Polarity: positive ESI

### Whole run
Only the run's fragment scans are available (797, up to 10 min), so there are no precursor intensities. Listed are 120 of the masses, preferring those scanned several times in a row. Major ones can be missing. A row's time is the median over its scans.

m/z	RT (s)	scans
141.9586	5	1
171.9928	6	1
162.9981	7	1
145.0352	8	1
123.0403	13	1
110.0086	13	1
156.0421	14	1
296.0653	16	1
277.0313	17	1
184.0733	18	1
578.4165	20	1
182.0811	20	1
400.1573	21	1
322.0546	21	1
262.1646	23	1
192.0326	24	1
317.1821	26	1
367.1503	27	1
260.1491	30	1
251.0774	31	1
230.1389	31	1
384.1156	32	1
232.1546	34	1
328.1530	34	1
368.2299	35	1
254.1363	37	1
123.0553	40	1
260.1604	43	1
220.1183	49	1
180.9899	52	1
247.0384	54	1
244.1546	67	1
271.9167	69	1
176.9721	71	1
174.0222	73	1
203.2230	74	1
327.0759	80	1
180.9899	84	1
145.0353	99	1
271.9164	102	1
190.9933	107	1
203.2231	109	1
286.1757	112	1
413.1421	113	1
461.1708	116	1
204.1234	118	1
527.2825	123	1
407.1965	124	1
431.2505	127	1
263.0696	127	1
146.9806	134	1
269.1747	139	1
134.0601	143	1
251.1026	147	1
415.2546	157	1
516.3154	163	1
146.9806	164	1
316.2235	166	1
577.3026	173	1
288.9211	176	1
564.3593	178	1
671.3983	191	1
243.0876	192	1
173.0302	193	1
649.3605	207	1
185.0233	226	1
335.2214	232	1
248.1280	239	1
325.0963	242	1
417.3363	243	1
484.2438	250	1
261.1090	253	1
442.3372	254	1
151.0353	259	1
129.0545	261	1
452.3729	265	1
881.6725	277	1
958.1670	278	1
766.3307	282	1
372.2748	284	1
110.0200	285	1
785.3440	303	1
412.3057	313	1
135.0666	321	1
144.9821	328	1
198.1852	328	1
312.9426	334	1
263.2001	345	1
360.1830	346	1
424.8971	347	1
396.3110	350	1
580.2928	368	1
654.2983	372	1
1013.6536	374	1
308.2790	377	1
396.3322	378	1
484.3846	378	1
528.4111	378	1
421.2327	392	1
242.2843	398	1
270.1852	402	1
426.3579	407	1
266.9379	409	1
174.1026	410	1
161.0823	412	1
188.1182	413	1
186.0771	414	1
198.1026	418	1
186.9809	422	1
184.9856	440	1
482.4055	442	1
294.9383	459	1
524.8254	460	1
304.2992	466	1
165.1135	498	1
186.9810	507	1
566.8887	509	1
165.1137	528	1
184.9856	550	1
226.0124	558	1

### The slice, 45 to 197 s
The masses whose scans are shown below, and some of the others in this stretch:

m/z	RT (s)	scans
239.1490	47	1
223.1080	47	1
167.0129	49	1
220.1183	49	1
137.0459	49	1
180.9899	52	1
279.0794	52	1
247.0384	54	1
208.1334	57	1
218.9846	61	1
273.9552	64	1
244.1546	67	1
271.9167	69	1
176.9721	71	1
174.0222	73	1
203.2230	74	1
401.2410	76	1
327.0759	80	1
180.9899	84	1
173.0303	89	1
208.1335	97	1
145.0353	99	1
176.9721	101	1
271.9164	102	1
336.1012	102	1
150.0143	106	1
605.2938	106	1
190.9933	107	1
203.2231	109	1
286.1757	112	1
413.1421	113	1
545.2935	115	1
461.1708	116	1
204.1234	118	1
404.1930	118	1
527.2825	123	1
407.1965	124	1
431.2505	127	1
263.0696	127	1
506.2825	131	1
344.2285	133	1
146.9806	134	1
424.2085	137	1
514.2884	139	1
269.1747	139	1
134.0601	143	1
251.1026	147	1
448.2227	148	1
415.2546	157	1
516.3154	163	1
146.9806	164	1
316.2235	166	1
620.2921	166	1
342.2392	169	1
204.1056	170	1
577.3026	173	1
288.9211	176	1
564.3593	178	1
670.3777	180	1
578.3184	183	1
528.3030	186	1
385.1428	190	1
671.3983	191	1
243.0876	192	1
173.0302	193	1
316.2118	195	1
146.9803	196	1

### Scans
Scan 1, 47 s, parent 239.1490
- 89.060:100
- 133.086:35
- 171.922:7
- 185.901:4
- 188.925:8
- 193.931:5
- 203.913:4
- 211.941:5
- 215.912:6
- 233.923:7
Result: [M+H]+ of C10H22O6, probably pentaethylene glycol, OCCOCCOCCOCCOCCO. Confidence 0.71.
Assigned peaks:
  133.086 C6H13O3+ from *CCOCCOCCO
  89.060 C4H9O2+ from *CCOCCO
Ranked candidates for C10H22O6 [M+H]+:
  pentaethylene glycol, OCCOCCOCCOCCOCCO 71%
  none of these 29%

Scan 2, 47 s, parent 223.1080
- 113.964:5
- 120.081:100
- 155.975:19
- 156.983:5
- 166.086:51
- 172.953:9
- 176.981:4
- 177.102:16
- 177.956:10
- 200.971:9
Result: Likely Glycyl-phenylalanine, NCC(=O)NC(Cc1ccccc1)C(=O)O or a close isomer (C11H14N2O3, [M+H]+). Confidence 0.88. Likely class: Carboxylic acids and derivatives.
Assigned peaks:
  177.102 C10H13N2O+ (CH2O2 lost)
  166.086 C9H12NO2+ (C2H3NO lost)
  120.081 C8H10N+

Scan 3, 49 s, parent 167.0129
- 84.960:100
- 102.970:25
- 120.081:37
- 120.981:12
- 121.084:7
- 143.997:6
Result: Probably not a sample metabolite as such: calcium adduct ion, CaC5H7N2O2+. Confidence 0.86.

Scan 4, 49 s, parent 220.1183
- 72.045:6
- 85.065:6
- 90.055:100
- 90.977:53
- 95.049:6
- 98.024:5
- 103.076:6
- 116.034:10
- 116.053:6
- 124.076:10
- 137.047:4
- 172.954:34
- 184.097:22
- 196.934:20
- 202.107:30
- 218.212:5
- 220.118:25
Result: [M+H]+ of C9H17NO5, probably pantothenic acid, CC(C)(CO)C(O)C(=O)NCCC(=O)O. Confidence 0.83. Likely class: Organooxygen compounds.
Assigned peaks:
  220.118 precursor
  202.107 C9H16NO4+ (H2O lost)
  184.097 C9H14NO3+ (2 H2O lost)
  124.076 C7H10NO+
  116.034 C4H6NO3+ from *C(=O)NCCC(=O)O
  103.076 C5H11O2+ from *C(O)C(C)(C)CO
  98.024 C4H4NO2+
  95.049 C6H7O+
  90.055 C3H8NO2+
  85.065 C5H9O+
  72.045 C3H6NO+
Ranked candidates for C9H17NO5 [M+H]+:
  pantothenic acid, CC(C)(CO)C(O)C(=O)NCCC(=O)O 83%
  none of these 17%

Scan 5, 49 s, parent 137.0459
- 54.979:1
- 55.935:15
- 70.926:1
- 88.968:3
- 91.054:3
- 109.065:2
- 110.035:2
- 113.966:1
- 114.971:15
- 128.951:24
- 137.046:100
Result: Best ion formula, uncertain: C5H5N4O+. This scan alone may not settle the call.

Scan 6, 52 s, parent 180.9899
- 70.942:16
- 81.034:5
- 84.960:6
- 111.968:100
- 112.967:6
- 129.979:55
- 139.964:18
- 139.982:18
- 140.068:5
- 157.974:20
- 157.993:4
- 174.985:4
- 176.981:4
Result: Likely inorganic or metal-containing ion. Confidence 0.80.

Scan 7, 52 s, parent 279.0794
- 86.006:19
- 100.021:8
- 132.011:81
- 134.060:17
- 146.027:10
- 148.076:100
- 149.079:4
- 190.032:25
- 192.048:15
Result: [M+H]+ of C13H14N2O3S; best candidate, uncertain: O=C(O)C1CSC(Cc2c[nH]c3ccc(O)cc23)N1. Confidence 0.70. Likely class: Carboxylic acids and derivatives.
Assigned peaks:
  192.048 C10H10NOS+ (C3H5NO2 lost)
  190.032 C10H8NOS+ (C3H7NO2 lost)
  148.076 C9H10NO+
  146.027 C5H8NO2S+
  134.060 C8H8NO+
  132.011 C4H6NO2S+
  100.021 C4H6NS+
  86.006 C3H4NS+
Ranked candidates for C13H14N2O3S [M+H]+:
  O=C(O)C1CSC(Cc2c[nH]c3ccc(O)cc23)N1 70%
  none of these 30%

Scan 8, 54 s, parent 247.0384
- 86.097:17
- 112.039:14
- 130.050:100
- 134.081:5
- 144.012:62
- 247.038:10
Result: Ranked ion formulas (unconfirmed): C8H11N2O5S+ 0.76. The first would be C8H10N2O5S as [M+H]+. If C8H11N2O5S+: assigned product ions: 144.012 C5H6NO2S+, 130.050 C5H8NO3+, 112.039 C5H6NO2+.

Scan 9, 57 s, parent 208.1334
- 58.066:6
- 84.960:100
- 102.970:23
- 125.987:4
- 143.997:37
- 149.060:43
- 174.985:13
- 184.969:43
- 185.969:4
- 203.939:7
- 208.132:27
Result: Best ion formula, uncertain: C12H18NO2+. Some main peaks are unassigned, so the spectrum may be mixed.

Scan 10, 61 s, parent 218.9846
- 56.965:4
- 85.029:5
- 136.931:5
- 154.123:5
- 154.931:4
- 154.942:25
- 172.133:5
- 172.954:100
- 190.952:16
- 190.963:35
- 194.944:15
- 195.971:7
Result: Likely inorganic or metal-containing ion. Confidence 0.80.

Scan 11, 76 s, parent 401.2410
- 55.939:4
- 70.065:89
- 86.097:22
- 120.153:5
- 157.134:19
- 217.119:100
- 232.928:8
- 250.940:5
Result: Ion C18H33N4O6+, likely [M+H]+ of C18H32N4O6; structure open. Confidence 0.96. Likely class: Polypeptides.
Assigned peaks:
  217.119 C9H17N2O4+
  157.134 C8H17N2O+
  86.097 C5H12N+
  70.065 C4H8N+

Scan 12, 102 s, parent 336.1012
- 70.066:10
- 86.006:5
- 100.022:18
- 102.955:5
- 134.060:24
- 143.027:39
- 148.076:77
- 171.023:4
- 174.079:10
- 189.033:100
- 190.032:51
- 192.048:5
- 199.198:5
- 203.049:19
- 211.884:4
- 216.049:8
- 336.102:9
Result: Ion C15H18N3O4S+, likely [M+H]+ of C15H17N3O4S; structure open. Confidence 0.94. Likely class: Carboxylic acids and derivatives.
Assigned peaks:
  336.102 precursor
  203.049 C7H11N2O3S+
  192.048 C10H10NOS+
  190.032 C10H8NOS+
  148.076 C9H10NO+
  143.027 C5H7N2OS+
  134.060 C8H8NO+
  100.022 C4H6NS+
  86.006 C3H4NS+
  70.066 C4H8N+
Ranked candidates for C15H17N3O4S [M+H]+:
  O=C(O)CNC(=O)C1CSC(Cc2c[nH]c3ccc(O)cc23)N1 (in silico) 23%
  none of these 77%

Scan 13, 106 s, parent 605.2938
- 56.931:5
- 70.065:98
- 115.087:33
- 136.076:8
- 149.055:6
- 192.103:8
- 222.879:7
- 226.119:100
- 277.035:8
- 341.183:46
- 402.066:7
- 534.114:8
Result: Ion C28H41N6O9+, likely [M+H]+ of C28H40N6O9; structure open. Confidence 0.96. Likely class: Polypeptides.
Assigned peaks:
  341.183 C15H25N4O5+
  277.035 C13H9O7+
  226.119 C10H16N3O3+
  192.103 C11H14NO2+
  149.055 C4H9N2O4+
  136.076 C8H10NO+
  115.087 C5H11N2O+
  70.065 C4H8N+
Ranked candidates for C28H40N6O9 [M+H]+:
  CC(O)C(N)C(=O)NC(Cc1ccc(O)cc1)C(=O)N1CCCC1C(=O)NC(CCC(N)=O)C(=O)N1CCCC1C(=O)O (in silico) 8%
  CC(O)C(NC(=O)C(N)Cc1ccc(O)cc1)C(=O)N1CCCC1C(=O)NC(CCC(N)=O)C(=O)N1CCCC1C(=O)O (in silico) 4%
  none of these 88%

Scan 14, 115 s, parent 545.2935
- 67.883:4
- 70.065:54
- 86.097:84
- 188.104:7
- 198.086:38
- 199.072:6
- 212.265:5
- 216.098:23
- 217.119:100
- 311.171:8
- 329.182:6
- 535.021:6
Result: Ion C23H41N6O9+, likely [M+H]+ of C23H40N6O9; structure open. Confidence 0.98.
Assigned peaks:
  329.182 C14H25N4O5+
  217.119 C9H17N2O4+
  216.098 C8H14N3O4+
  198.086 C6H10N6O2+•
  188.104 C7H14N3O3+
  86.097 C5H12N+
  70.065 C4H8N+
Ranked candidates for C23H40N6O9 [M+H]+:
  CC(C)CC(NC(=O)C(NC(=O)C(N)CC(N)=O)C(C)O)C(=O)N1CCCC1C(=O)NC(C(=O)O)C(C)O 8%
  CCC(C)C(NC(=O)C(NC(=O)C(N)CC(N)=O)C(C)O)C(=O)N1CCCC1C(=O)NC(C(=O)O)C(C)O (in silico) 3%
  none of these 89%

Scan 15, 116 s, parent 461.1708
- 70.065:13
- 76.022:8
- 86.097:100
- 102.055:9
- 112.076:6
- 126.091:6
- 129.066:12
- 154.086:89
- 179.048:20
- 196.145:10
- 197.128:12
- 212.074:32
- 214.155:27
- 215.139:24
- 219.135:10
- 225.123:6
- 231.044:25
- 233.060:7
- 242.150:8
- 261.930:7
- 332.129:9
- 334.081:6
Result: Small ions: 154.086 C8H12NO2+, 129.066 C5H9N2O2+, 126.091 C7H12NO+, 112.076 C6H10NO+, 102.055 C4H8NO2+, 86.097 C5H12N+, 70.065 C4H8N+. Commonly read as 86.097 (leucine or isoleucine immonium), though other structures fit.

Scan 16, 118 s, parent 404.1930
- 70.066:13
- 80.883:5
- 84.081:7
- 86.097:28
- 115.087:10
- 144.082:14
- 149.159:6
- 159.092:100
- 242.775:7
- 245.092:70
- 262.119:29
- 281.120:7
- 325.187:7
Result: Ion C19H26N5O5+, likely [M+H]+ of C19H25N5O5; structure open. Confidence 0.94. Likely class: Polypeptides.
Assigned peaks:
  262.119 C13H16N3O3+
  245.092 C13H13N2O3+
  159.092 C10H11N2+
  144.082 C10H10N+
  115.087 C5H11N2O+
  86.097 C5H12N+
  84.081 C5H10N+
  70.066 C4H8N+
Ranked candidates for C19H25N5O5 [M+H]+:
  CC(N)C(=O)NC(C)C(=O)NC(Cc1c[nH]c2ccccc12)C(=O)NCC(=O)O (in silico) 22%
  none of these 78%

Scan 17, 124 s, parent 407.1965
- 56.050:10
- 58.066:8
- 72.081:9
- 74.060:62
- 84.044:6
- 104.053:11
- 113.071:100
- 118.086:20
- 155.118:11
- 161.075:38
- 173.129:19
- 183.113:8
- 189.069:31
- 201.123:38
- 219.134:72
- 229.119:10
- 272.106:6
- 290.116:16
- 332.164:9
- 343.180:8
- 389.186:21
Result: Ion C16H31N4O6S+, likely [M+H]+ of C16H30N4O6S; structure open. Confidence 0.99.
Assigned peaks:
  389.186 C16H29N4O5S+ (H2O lost)
  343.180 C15H27N4O3S+ (CH2O2 + H2O lost)
  332.164 C14H26N3O4S+ (C2H5NO2 lost)
  290.116 C11H20N3O4S+
  272.106 C11H18N3O3S+
  229.119 C10H17N2O4+
  219.134 C9H19N2O4+
  201.123 C9H17N2O3+
  183.113 C9H15N2O2+
  173.129 C8H17N2O2+
  161.075 C6H13N2OS+
  155.118 C8H15N2O+
  118.086 C5H12NO2+
  113.071 C5H9N2O+
  104.053 C4H10NS+
  84.044 C4H6NO+
  74.060 C3H8NO+
  72.081 C4H10N+
  58.066 C3H8N+
  56.050 C3H6N+
Ranked candidates for C16H30N4O6S [M+H]+:
  CSCCC(NC(=O)CN)C(=O)NC(C(=O)NC(C(=O)O)C(C)C)C(C)O (in silico) 20%
  none of these 80%

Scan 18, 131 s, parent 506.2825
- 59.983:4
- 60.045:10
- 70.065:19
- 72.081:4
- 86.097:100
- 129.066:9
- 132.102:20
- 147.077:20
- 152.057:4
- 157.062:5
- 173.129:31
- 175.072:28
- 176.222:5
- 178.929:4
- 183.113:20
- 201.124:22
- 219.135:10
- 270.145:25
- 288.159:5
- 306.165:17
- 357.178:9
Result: Ion C21H40N5O9+, likely [M+H]+ of C21H39N5O9; structure open. Confidence 0.99.
Assigned peaks:
  270.145 C12H20N3O4+
  219.135 C9H19N2O4+
  201.124 C9H17N2O3+
  183.113 C9H15N2O2+
  175.072 C6H11N2O4+
  173.129 C8H17N2O2+
  152.057 C5H6N5O+
  147.077 C5H11N2O3+
  132.102 C6H14NO2+
  129.066 C5H9N2O2+
  86.097 C5H12N+
  72.081 C4H10N+
  70.065 C4H8N+
  60.045 C2H6NO+

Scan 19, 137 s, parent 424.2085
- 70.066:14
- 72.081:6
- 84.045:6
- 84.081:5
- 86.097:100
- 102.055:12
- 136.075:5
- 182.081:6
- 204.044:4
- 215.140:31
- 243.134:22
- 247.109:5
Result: [M+H]+ of C20H29N3O7; a weak lead is Ile-Glu-Tyr, CCC(C)C(N)C(=O)NC(CCC(=O)O)C(=O)NC(Cc1ccc(O)cc1)C(=O)O or something close to it. Confidence 0.52.
Assigned peaks:
  247.109 C13H15N2O3+
  243.134 C11H19N2O4+
  215.140 C10H19N2O3+
  182.081 C9H12NO3+
  136.075 C8H10NO+
  102.055 C4H8NO2+
  86.097 C5H12N+
  84.081 C5H10N+
  84.045 C4H6NO+
  72.081 C4H10N+
  70.066 C4H8N+
Ranked candidates for C20H29N3O7 [M+H]+:
  Leu-Glu-Tyr, CC(C)CC(N)C(=O)NC(CCC(=O)O)C(=O)NC(Cc1ccc(O)cc1)C(=O)O 6%
  Ile-Glu-Tyr, CCC(C)C(N)C(=O)NC(CCC(=O)O)C(=O)NC(Cc1ccc(O)cc1)C(=O)O 6%
  none of these 88%

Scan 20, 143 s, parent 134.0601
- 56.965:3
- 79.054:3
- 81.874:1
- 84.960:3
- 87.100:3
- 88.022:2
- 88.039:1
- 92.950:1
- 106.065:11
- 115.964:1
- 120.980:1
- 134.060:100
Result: Composition C8H8NO+; not identified further. Confidence 1.00.
Assigned peaks:
  134.060 precursor
  106.065 C7H8N+ (CO lost)
  79.054 C6H7+ (C2HNO lost)

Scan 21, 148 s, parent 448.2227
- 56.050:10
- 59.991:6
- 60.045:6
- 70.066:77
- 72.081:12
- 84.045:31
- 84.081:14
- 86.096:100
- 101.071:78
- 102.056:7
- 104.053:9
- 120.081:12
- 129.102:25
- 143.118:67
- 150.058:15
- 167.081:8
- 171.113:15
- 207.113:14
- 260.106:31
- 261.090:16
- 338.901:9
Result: Ion C18H34N5O6S+, likely [M+H]+ of C18H33N5O6S; structure open. Confidence 0.98. Likely class: Polypeptides.
Assigned peaks:
  261.090 C10H17N2O4S+
  260.106 C10H18N3O3S+
  207.113 C11H15N2O2+
  171.113 C8H15N2O2+
  167.081 C8H11N2O2+
  150.058 C5H12NO2S+
  143.118 C7H15N2O+
  129.102 C6H13N2O+
  120.081 C8H10N+
  104.053 C4H10NS+
  102.056 C4H8NO2+
  101.071 C4H9N2O+
  86.096 C5H12N+
  84.081 C5H10N+
  84.045 C4H6NO+
  72.081 C4H10N+
  70.066 C4H8N+
  60.045 C2H6NO+
  59.991 CH2NS+
  56.050 C3H6N+
Ranked candidates for C18H33N5O6S [M+H]+:
  CSCCC(NC(=O)C(CCC(N)=O)NC(=O)C(CC(C)C)NC(=O)CN)C(=O)O (in silico) 11%
  none of these 89%

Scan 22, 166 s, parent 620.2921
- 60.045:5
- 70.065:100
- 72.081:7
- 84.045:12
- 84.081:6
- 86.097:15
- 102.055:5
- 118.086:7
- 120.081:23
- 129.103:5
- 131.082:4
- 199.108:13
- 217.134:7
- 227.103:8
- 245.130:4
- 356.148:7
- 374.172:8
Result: Small ions: 120.081 C8H10N+, 118.086 C5H12NO2+, 102.055 C4H8NO2+, 86.097 C5H12N+, 84.081 C5H10N+, 84.045 C4H6NO+, 72.081 C4H10N+, 70.065 C4H8N+. Commonly read as 120.081 (phenylalanine immonium), 86.097 (leucine or isoleucine immonium), 70.065 (proline immonium), though other structures fit.

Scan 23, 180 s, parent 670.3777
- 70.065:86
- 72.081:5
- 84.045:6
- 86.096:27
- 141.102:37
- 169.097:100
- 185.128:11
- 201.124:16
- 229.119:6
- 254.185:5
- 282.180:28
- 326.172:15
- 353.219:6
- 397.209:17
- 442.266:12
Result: Ion C30H52N7O10+, likely [M+H]+ of C30H51N7O10; structure open. Confidence 0.95.
Assigned peaks:
  397.209 C18H29N4O6+
  353.219 C17H29N4O4+
  282.180 C12H22N6O2+•
  229.119 C10H17N2O4+
  201.124 C9H17N2O3+
  185.128 C9H17N2O2+
  169.097 C8H13N2O2+
  141.102 C7H13N2O+
  86.096 C5H12N+
  84.045 C4H6NO+
  72.081 C4H10N+
  70.065 C4H8N+

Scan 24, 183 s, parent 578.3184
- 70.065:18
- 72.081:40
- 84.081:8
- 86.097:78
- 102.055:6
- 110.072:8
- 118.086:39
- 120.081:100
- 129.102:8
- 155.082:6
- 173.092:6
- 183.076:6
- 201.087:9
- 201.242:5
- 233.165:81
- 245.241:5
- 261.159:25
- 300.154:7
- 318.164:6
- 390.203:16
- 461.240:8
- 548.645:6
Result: Ion C28H44N5O8+, likely [M+H]+ of C28H43N5O8; structure open. Confidence 0.96. Likely class: Carboxylic acids and derivatives.
Assigned peaks:
  461.240 C23H33N4O6+
  390.203 C20H28N3O5+
  233.165 C14H21N2O+
  201.087 C8H13N2O4+
  173.092 C7H13N2O3+
  155.082 C7H11N2O2+
  129.102 C6H13N2O+
  120.081 C8H10N+
  118.086 C5H12NO2+
  110.072 C5H8N3+
  102.055 C4H8NO2+
  86.097 C5H12N+
  84.081 C5H10N+
  72.081 C4H10N+
  70.065 C4H8N+
Ranked candidates for C28H43N5O8 [M+H]+:
  CC(C)CC(NC(=O)C(N)Cc1ccccc1)C(=O)NC(CCC(=O)O)C(=O)NC(C)C(=O)NC(C(=O)O)C(C)C (in silico) 16%
  none of these 84%

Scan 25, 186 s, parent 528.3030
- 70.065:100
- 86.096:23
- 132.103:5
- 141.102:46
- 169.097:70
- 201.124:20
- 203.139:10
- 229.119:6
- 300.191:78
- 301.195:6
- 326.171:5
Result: Ion C24H42N5O8+, likely [M+H]+ of C24H41N5O8; structure open. Confidence 0.87. Likely class: Polypeptides.
Assigned peaks:
  326.171 C15H24N3O5+
  300.191 C14H26N3O4+
  229.119 C10H17N2O4+
  203.139 C9H19N2O3+
  201.124 C9H17N2O3+
  169.097 C8H13N2O2+
  141.102 C7H13N2O+
  132.103 C6H14NO2+
  86.096 C5H12N+
  70.065 C4H8N+

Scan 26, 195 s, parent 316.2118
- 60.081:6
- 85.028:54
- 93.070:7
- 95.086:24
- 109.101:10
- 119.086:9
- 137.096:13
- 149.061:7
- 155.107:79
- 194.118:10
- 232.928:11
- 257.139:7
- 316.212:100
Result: CAR 9:1;O, C16H29NO5, [M+H]+; acylcarnitine by its class-specific fragments. The places of the oxygens and of any double bond are not determined.
Assigned peaks:
  316.212 precursor
  257.139 C13H21O5+ (C3H9N lost)
  155.107 C9H15O2+
  149.061 C9H9O2+
  137.096 C9H13O+
  119.086 C9H11+
  109.101 C8H13+
  95.086 C7H11+
  93.070 C7H9+
  85.028 C4H5O2+
  60.081 C3H10N+

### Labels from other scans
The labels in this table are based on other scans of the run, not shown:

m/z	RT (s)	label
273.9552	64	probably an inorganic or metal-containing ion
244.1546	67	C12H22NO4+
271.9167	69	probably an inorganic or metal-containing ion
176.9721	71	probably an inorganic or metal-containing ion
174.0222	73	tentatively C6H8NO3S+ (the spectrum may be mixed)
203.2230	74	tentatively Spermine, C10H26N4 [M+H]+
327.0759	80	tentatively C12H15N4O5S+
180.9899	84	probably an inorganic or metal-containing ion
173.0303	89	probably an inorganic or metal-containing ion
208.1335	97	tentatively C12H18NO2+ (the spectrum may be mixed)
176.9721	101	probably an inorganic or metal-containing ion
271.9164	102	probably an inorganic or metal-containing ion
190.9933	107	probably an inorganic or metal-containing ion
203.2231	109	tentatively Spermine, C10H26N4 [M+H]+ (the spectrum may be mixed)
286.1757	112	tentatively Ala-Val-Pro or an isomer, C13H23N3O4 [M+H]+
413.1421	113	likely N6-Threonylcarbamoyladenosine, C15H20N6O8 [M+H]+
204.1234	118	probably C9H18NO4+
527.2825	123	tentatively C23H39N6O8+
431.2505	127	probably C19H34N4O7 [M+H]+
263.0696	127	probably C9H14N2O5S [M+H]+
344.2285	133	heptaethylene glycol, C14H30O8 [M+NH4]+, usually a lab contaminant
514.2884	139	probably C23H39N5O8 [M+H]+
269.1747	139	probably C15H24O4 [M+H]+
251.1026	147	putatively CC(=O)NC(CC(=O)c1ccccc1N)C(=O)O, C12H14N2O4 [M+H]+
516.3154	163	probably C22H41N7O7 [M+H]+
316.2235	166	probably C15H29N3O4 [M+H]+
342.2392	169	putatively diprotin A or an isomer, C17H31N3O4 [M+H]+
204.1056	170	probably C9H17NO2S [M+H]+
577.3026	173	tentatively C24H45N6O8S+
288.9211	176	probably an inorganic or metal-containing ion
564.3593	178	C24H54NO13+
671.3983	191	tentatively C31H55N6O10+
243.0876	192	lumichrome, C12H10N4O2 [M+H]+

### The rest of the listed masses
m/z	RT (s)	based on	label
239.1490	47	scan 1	likely pentaethylene glycol, C10H22O6 [M+H]+, usually a lab contaminant
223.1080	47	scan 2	likely Glycyl-phenylalanine or an isomer, C11H14N2O3 [M+H]+
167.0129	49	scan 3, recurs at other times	probably a calcium adduct ion (perhaps background, or a peak's tail)
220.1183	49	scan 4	likely pantothenic acid, C9H17NO5 [M+H]+
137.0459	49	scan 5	tentatively C5H5N4O+
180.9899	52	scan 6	probably an inorganic or metal-containing ion
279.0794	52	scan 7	tentatively O=C(O)C1CSC(Cc2c[nH]c3ccc(O)cc23)N1, C13H14N2O3S [M+H]+
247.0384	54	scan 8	no label
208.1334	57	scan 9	tentatively C12H18NO2+ (the spectrum may be mixed)
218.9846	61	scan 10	probably an inorganic or metal-containing ion
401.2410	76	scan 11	probably C18H32N4O6 [M+H]+
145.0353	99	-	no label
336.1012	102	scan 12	probably C15H17N3O4S [M+H]+
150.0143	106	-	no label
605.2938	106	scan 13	probably C28H40N6O9 [M+H]+
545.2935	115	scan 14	probably C23H40N6O9 [M+H]+
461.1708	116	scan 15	no label
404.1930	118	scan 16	probably C19H25N5O5 [M+H]+
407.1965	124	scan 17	probably C16H30N4O6S [M+H]+
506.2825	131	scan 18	probably C21H39N5O9 [M+H]+
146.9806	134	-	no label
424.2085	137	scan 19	tentatively Ile-Glu-Tyr or an isomer, C20H29N3O7 [M+H]+
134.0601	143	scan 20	C8H8NO+
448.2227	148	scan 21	probably C18H33N5O6S [M+H]+
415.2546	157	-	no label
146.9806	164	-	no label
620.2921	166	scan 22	no label
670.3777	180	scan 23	probably C30H51N7O10 [M+H]+
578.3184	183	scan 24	probably C28H43N5O8 [M+H]+
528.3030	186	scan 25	probably C24H41N5O8 [M+H]+
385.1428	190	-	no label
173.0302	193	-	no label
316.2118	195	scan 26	CAR 9:1;O, C16H29NO5 [M+H]+
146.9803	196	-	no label